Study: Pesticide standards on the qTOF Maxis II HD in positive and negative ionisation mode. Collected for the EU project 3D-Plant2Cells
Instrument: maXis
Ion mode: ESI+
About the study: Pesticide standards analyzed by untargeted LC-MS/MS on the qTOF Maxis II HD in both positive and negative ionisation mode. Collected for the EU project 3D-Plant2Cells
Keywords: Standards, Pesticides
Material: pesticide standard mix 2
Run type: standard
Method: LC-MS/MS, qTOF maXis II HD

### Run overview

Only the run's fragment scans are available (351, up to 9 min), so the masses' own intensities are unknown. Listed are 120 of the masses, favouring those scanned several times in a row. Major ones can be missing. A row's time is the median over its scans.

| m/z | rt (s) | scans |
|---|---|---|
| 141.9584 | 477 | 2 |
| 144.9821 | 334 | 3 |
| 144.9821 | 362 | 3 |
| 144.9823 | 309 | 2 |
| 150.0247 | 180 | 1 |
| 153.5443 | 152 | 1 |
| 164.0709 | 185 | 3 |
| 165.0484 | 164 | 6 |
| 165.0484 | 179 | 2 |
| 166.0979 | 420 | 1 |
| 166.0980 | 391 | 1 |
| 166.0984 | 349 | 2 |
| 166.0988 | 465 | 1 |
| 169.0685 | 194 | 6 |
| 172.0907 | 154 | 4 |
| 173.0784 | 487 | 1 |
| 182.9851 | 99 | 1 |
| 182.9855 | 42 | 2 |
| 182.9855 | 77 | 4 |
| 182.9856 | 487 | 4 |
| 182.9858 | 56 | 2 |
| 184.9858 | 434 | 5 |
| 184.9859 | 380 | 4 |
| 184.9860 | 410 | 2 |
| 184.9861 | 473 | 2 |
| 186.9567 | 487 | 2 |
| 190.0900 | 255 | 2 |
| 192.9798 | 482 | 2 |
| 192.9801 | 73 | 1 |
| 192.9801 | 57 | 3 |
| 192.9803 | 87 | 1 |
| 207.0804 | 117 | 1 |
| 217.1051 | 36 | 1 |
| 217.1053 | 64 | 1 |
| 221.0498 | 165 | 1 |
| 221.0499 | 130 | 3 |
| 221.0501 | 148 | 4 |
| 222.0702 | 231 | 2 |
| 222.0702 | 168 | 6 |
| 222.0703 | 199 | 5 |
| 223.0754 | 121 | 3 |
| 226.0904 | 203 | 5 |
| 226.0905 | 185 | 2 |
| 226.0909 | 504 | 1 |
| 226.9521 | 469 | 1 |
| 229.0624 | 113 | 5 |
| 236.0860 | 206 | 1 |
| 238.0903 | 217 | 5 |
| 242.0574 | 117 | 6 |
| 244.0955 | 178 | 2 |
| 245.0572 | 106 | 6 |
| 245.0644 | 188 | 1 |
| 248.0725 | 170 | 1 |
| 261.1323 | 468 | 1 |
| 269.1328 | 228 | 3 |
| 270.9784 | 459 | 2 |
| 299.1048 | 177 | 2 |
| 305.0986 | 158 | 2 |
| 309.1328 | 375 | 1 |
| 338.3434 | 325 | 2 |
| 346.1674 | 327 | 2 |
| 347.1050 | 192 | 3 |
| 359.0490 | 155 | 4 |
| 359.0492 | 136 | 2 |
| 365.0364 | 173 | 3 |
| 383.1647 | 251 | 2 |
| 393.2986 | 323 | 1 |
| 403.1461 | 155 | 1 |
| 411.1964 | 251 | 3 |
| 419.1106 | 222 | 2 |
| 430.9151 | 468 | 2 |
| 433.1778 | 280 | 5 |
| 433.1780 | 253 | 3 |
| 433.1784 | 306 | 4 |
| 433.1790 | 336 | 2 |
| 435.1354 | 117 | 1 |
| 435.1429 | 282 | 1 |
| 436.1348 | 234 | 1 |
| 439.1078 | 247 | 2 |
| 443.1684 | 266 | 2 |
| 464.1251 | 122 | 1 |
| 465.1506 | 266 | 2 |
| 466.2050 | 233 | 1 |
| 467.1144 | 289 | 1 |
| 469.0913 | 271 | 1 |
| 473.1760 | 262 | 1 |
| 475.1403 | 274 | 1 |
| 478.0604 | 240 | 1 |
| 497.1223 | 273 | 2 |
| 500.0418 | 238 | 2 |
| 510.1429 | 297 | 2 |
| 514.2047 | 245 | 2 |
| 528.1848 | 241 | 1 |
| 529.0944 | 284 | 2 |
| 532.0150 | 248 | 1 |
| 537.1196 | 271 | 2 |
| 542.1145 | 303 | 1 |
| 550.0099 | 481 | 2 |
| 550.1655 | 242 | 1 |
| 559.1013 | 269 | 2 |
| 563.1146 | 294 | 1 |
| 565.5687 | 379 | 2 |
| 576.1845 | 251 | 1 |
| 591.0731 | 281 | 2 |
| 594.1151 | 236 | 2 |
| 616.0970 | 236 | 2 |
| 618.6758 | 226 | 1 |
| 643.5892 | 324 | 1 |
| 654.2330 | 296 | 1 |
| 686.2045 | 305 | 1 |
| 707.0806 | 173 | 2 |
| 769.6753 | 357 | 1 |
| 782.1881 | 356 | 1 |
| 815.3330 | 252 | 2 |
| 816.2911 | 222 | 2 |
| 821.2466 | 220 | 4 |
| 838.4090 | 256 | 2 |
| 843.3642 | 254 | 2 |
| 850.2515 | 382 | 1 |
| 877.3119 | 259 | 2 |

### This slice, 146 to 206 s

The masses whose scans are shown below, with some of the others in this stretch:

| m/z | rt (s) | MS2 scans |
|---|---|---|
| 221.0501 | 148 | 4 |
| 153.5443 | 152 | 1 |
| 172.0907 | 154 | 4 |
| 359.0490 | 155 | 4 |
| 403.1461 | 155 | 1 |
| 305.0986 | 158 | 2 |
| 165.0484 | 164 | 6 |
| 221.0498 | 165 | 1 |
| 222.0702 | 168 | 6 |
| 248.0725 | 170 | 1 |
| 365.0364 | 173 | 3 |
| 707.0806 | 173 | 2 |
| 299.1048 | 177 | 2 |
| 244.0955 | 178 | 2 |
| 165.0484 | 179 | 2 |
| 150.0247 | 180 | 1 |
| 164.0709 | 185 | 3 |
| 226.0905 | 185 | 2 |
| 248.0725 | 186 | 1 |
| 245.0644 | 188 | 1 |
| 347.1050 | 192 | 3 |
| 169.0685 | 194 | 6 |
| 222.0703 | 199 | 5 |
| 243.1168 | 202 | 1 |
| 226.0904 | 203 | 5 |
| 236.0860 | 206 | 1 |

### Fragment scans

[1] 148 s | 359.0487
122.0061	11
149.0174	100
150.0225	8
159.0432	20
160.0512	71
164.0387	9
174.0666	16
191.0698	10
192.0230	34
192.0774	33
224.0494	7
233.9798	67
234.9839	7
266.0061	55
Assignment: Ranked ion formulas (unconfirmed): C12H15N4O5S2+, score 0.62. Top candidate: [M+H]+ of C12H14N4O5S2. Under C12H15N4O5S2+: fragment formulas: 266.0061 C10H8N3O2S2+, 224.0494 C9H10N3O2S+, 192.0774 C9H10N3O2+, 192.0230 C8H6N3OS+, 174.0666 C9H8N3O+, 164.0387 C5H10NO3S+, 160.0512 C8H6N3O+, 149.0174 C7H5N2S+, 122.0061 C6H4NS+.

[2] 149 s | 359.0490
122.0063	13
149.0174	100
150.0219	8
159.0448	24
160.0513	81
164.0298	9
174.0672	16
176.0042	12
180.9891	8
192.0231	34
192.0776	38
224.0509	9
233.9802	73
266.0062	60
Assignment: Ranked ion formulas (unconfirmed): C12H15N4O5S2+, score 0.70. Top candidate: [M+H]+ of C12H14N4O5S2. Under C12H15N4O5S2+: assigned ions: 266.0062 C10H8N3O2S2+, 192.0776 C9H10N3O2+, 192.0231 C8H6N3OS+, 174.0672 C9H8N3O+, 160.0513 C8H6N3O+, 159.0448 C10H7O2+, 149.0174 C7H5N2S+, 122.0063 C6H4NS+.

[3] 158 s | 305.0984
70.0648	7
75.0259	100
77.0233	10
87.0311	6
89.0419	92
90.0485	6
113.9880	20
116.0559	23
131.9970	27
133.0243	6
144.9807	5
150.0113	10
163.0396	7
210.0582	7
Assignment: Fragments with one fitting formula: 77.0233 C2H5O3+, 70.0648 C4H8N+.

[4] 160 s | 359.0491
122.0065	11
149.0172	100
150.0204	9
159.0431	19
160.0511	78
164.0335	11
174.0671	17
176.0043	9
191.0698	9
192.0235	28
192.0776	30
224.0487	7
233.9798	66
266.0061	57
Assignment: Ranked ion formulas (unconfirmed): C12H15N4O5S2+, score 0.62. Top candidate: [M+H]+ of C12H14N4O5S2. Under C12H15N4O5S2+: assigned product ions: 266.0061 C10H8N3O2S2+, 224.0487 C9H10N3O2S+, 192.0776 C9H10N3O2+, 192.0235 C8H6N3OS+, 174.0671 C9H8N3O+, 160.0511 C8H6N3O+, 149.0172 C7H5N2S+, 122.0065 C6H4NS+.

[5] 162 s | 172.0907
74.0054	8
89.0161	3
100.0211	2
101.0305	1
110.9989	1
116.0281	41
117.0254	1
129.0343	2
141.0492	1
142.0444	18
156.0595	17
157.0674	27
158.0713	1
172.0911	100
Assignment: Ion formula C7H14N3S+; adduct and structure open. Possibly formed in the source.
Annotated peaks:
  172.0911 C7H14N3S+ (precursor)
  156.0595 C6H10N3S+
  142.0444 C5H8N3S+
  116.0281 C3H6N3S+
  100.0211 C4H6NS+
  89.0161 C2H5N2S+
  74.0054 C2H4NS+

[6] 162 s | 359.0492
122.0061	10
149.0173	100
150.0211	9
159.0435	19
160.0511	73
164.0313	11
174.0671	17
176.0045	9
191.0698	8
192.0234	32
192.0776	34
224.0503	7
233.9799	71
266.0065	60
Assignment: Ranked ion formulas (unconfirmed): C12H15N4O5S2+, score 0.28.

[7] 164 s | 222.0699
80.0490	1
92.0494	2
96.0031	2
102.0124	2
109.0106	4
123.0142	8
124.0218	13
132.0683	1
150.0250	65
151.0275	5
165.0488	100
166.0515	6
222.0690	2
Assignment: Neutral formula C10H11N3OS ([M+H]+); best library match Methabenzthiazuron, SMILES CNC(=O)N(C)c1nc2ccccc2s1. Isomers are not excluded.
Annotated peaks:
  222.0690 C10H12N3OS+ (precursor)
  165.0488 C8H9N2S+ from *N(C)c1nc2ccccc2s1
  150.0250 C7H6N2S+•
  124.0218 C6H6NS+
  109.0106 C6H5S+
  92.0494 C6H6N+
  80.0490 C5H6N+

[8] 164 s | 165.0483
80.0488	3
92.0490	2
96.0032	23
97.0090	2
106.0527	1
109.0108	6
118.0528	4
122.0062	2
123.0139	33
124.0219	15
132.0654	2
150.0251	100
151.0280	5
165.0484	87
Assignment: Ion formula C8H9N2S+; adduct and structure open. Class: Benzothiazoles. Possibly formed in the source.
Annotated peaks:
  165.0484 C8H9N2S+ (precursor)
  150.0251 C7H6N2S+•
  124.0219 C6H6NS+
  123.0139 C6H5NS+•
  109.0108 C6H5S+
  96.0032 C5H4S+•

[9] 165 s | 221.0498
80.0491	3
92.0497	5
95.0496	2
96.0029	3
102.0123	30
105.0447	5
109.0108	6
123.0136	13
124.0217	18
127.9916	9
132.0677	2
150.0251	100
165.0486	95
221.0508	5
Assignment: Neutral formula C9H8N4OS ([M+H]+); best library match Thidiazuron, SMILES O=C(Nc1ccccc1)Nc1cnns1. No standard was run, so an isomer is possible.
Annotated peaks:
  221.0508 C9H9N4OS+ (precursor)
  165.0486 C8H9N2S+
  150.0251 C7H6N2S+•
  127.9916 C3H2N3OS+
  124.0217 C6H6NS+
  123.0136 C6H5NS+•
  109.0108 C6H5S+
  105.0447 C6H5N2+
  95.0496 C6H7O+
  92.0497 C6H6N+ from *Nc1ccccc1
  80.0491 C5H6N+

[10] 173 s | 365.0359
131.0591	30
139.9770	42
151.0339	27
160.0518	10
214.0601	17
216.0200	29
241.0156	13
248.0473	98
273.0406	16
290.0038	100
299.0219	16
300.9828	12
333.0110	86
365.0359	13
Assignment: [M+Na]+ of C12H14N4O4S2; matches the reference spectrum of COC(=O)NC(=S)Nc1ccccc1NC(=S)NC(=O)OC. No standard was run, so an isomer is possible.
Annotated peaks:
  365.0359 C12H14N4NaO4S2+ (precursor)
  290.0038 C10H9N3NaO2S2+
  248.0473 C9H11N3NaO2S+
  241.0156 C9H6N4NaOS+
  216.0200 C8H7N3NaOS+
  131.0591 C6H8N2Na+

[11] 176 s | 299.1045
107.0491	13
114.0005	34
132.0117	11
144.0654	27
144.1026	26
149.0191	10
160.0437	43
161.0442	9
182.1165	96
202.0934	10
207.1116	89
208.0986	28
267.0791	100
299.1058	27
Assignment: Mass differences fit CH4O to 267.0791. Fragments with one fitting formula: 144.1026 C7H14NO2+, 107.0491 C7H7O+.

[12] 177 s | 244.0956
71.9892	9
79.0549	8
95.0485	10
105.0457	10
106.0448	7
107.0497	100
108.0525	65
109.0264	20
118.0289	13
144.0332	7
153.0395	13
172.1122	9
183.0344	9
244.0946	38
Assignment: Fragments with one fitting formula: 172.1122 C12H14N+, 107.0497 C7H7O+, 79.0549 C6H7+.

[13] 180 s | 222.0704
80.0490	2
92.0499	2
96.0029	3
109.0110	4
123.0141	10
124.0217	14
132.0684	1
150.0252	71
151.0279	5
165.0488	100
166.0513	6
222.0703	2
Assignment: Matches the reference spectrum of Methabenzthiazuron. Formula C10H11N3OS, ion [M+H]+, structure CNC(=O)N(C)c1nc2ccccc2s1. Regioisomers cannot be ruled out by MS2.
Annotated peaks:
  222.0703 C10H12N3OS+ (precursor)
  165.0488 C8H9N2S+ from *N(C)c1nc2ccccc2s1
  150.0252 C7H6N2S+•
  124.0217 C6H6NS+
  109.0110 C6H5S+
  92.0499 C6H6N+
  80.0490 C5H6N+

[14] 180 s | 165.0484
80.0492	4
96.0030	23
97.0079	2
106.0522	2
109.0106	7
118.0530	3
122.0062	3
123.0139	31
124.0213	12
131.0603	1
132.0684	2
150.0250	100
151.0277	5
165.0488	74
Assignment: Ion formula C8H9N2S+; adduct and structure open. Class: Benzothiazoles. Possibly formed in the source.
Annotated peaks:
  165.0488 C8H9N2S+ (precursor)
  150.0250 C7H6N2S+•
  124.0213 C6H6NS+
  123.0139 C6H5NS+•
  109.0106 C6H5S+
  96.0030 C5H4S+•
  80.0492 C5H6N+

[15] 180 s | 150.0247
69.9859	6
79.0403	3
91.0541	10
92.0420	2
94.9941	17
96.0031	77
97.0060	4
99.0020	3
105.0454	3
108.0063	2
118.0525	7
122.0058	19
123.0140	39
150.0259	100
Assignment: Mass differences fit HCN to 123.0140.

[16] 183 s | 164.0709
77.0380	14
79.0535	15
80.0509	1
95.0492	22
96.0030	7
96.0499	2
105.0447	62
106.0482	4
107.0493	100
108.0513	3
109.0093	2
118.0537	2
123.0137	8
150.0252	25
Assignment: Ion formula C9H10NO2+; adduct and structure open.
Annotated peaks:
  107.0493 C7H7O+
  95.0492 C6H7O+
  79.0535 C6H7+
  77.0380 C6H5+

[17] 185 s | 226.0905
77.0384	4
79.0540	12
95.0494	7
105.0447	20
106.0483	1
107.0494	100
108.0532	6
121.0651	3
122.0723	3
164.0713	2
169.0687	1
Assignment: Neutral formula C11H15NO2S ([M+H]+); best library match Ethiofencarb, SMILES CCSCc1ccccc1OC(=O)NC. Regioisomers cannot be ruled out by MS2.
Annotated peaks:
  164.0713 C9H10NO2+ from *Cc1ccccc1OC(=O)NC
  121.0651 C8H9O+
  107.0494 C7H7O+
  95.0494 C6H7O+
  79.0540 C6H7+
  77.0384 C6H5+ phenyl

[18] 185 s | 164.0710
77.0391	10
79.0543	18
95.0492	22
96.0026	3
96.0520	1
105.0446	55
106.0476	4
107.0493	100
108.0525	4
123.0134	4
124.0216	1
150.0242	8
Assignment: Ion formula C9H10NO2+; adduct and structure open.
Annotated peaks:
  107.0493 C7H7O+
  95.0492 C6H7O+
  79.0543 C6H7+
  77.0391 C6H5+

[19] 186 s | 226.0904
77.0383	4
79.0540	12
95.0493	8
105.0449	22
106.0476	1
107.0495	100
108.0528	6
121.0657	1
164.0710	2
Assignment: Ethiofencarb, C11H15NO2S, [M+H]+, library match (level 2). SMILES CCSCc1ccccc1OC(=O)NC.
Annotated peaks:
  164.0710 C9H10NO2+ from *Cc1ccccc1OC(=O)NC
  121.0657 C8H9O+
  107.0495 C7H7O+
  95.0493 C6H7O+
  79.0540 C6H7+
  77.0383 C6H5+ phenyl

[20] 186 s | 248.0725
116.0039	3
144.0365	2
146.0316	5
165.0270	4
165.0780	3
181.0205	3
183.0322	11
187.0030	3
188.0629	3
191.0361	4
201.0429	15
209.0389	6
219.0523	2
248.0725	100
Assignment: Comes out with scan 17, and together they fit one molecule, C11H15NO2S, as [M+H]+ there and [M+Na]+ here. That would make the ion C11H15NNaO2S+.

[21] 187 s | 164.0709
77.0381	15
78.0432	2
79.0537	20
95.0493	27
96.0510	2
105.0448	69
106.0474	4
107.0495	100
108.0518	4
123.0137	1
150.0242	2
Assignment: Ion formula C9H10NO2+; adduct and structure open.
Annotated peaks:
  107.0495 C7H7O+
  95.0493 C6H7O+
  79.0537 C6H7+
  77.0381 C6H5+

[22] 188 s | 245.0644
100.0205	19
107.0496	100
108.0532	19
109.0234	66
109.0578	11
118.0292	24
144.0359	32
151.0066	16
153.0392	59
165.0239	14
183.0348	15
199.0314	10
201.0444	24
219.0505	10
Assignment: Fragments with one fitting formula: 107.0496 C7H7O+.

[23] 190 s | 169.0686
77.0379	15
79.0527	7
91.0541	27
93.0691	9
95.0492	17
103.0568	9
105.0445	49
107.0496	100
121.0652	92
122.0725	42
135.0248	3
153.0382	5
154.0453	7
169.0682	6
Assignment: C9H13OS+; most likely C9H12OS as [M+H]+. No structure assigned.
Annotated peaks:
  169.0682 C9H13OS+ (precursor)
  153.0382 C8H9OS+
  122.0725 C8H10O+•
  121.0652 C8H9O+
  107.0496 C7H7O+
  95.0492 C6H7O+
  91.0541 C7H7+
  77.0379 C6H5+
Ranked candidates for C9H12OS [M+H]+:
  3,5-dimethyl-4-(methylsulfanyl)phenol, CSc1c(C)cc(O)cc1C (0.18)
  2,5-dimethyl-4-methylsulfanylphenol, CSc1cc(C)c(O)cc1C (0.03)
  none of these (0.79)

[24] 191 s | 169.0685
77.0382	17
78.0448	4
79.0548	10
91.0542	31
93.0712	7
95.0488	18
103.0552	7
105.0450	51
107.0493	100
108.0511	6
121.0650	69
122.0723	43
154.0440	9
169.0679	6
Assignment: C9H13OS+; most likely C9H12OS as [M+H]+. No structure assigned.
Annotated peaks:
  169.0679 C9H13OS+ (precursor)
  122.0723 C8H10O+•
  121.0650 C8H9O+
  107.0493 C7H7O+
  103.0552 C8H7+
  95.0488 C6H7O+
  91.0542 C7H7+
  79.0548 C6H7+
  77.0382 C6H5+
Ranked candidates for C9H12OS [M+H]+:
  3,5-dimethyl-4-(methylsulfanyl)phenol, CSc1c(C)cc(O)cc1C (0.18)
  2,5-dimethyl-4-methylsulfanylphenol, CSc1cc(C)c(O)cc1C (0.03)
  none of these (0.79)

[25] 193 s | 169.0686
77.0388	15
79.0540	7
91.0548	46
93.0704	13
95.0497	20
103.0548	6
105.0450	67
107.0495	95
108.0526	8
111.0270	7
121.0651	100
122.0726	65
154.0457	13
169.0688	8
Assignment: C9H13OS+; most likely C9H12OS as [M+H]+. No structure assigned.
Annotated peaks:
  169.0688 C9H13OS+ (precursor)
  154.0457 C8H10OS+•
  122.0726 C8H10O+•
  121.0651 C8H9O+
  111.0270 C6H7S+
  107.0495 C7H7O+
  103.0548 C8H7+
  95.0497 C6H7O+
  93.0704 C7H9+
  91.0548 C7H7+
  79.0540 C6H7+
  77.0388 C6H5+
Ranked candidates for C9H12OS [M+H]+:
  3,5-dimethyl-4-(methylsulfanyl)phenol, CSc1c(C)cc(O)cc1C (0.18)
  2,5-dimethyl-4-methylsulfanylphenol, CSc1cc(C)c(O)cc1C (0.03)
  none of these (0.79)

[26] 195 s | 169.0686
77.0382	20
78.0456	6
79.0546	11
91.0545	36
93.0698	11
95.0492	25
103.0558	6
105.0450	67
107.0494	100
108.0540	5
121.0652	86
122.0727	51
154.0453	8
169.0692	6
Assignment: Ion formula C9H13OS+; adduct and structure open. Possibly formed in the source.
Annotated peaks:
  169.0692 C9H13OS+ (precursor)
  122.0727 C8H10O+•
  121.0652 C8H9O+
  107.0494 C7H7O+
  95.0492 C6H7O+
  93.0698 C7H9+
  91.0545 C7H7+
  79.0546 C6H7+
  77.0382 C6H5+

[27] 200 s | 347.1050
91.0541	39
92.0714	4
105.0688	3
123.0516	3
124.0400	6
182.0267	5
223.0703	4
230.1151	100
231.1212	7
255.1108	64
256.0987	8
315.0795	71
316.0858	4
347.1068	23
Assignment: Mass differences fit CH4O to 315.0795. Fragments with one fitting formula: 124.0400 C6H6NO2+, 91.0541 C7H7+.

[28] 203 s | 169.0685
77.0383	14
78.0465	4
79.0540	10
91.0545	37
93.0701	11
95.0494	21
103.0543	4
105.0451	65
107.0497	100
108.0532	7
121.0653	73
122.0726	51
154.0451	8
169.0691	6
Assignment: Ion formula C9H13OS+; adduct and structure open. Possibly formed in the source.
Annotated peaks:
  169.0691 C9H13OS+ (precursor)
  122.0726 C8H10O+•
  121.0653 C8H9O+
  107.0497 C7H7O+
  103.0543 C8H7+
  95.0494 C6H7O+
  93.0701 C7H9+
  91.0545 C7H7+
  79.0540 C6H7+
  77.0383 C6H5+

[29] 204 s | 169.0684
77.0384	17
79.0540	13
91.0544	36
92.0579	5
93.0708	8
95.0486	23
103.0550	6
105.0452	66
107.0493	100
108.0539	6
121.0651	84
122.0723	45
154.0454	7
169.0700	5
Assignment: Ion formula C9H13OS+; adduct and structure open. Possibly formed in the source.
Annotated peaks:
  169.0700 C9H13OS+ (precursor)
  122.0723 C8H10O+•
  121.0651 C8H9O+
  107.0493 C7H7O+
  103.0550 C8H7+
  95.0486 C6H7O+
  93.0708 C7H9+
  91.0544 C7H7+
  79.0540 C6H7+
  77.0384 C6H5+

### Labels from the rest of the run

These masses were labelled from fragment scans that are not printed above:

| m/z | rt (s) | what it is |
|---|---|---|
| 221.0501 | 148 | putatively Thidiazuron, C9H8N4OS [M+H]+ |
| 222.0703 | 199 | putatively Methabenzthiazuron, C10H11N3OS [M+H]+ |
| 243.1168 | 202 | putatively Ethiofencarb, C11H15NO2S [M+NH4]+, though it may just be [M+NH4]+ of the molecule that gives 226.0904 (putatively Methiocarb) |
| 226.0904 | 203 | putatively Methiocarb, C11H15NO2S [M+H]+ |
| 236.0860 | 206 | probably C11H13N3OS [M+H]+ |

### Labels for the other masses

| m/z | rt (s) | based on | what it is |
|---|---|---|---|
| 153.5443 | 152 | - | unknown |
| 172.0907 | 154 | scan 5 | C7H14N3S+ |
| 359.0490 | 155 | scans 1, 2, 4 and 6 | unknown |
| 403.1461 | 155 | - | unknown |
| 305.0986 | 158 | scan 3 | unknown |
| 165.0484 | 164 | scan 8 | C8H9N2S+ |
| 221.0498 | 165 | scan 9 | putatively Thidiazuron, C9H8N4OS [M+H]+ |
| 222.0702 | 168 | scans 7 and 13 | putatively Methabenzthiazuron, C10H11N3OS [M+H]+ |
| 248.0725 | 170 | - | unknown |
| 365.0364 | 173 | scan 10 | putatively COC(=O)NC(=S)Nc1ccccc1NC(=S)NC(=O)OC, C12H14N4O4S2 [M+Na]+ |
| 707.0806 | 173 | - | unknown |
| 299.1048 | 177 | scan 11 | unknown |
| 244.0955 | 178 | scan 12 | unknown |
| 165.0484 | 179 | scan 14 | C8H9N2S+ |
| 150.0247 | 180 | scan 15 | unknown |
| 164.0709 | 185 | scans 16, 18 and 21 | C9H10NO2+ |
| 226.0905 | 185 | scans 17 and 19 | putatively Ethiofencarb, C11H15NO2S [M+H]+ |
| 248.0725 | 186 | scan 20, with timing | probably [M+Na]+ of the molecule that gives 226.0905 (putatively Ethiofencarb) |
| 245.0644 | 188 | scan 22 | unknown |
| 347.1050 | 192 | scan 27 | unknown |
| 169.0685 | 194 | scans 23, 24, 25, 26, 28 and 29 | probably C9H12OS [M+H]+ |

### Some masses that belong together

- At 185 s, 2 masses probably come from one molecule, putatively Ethiofencarb (C11H15NO2S): 226.0905 [M+H]+ and 248.0725 [M+Na]+.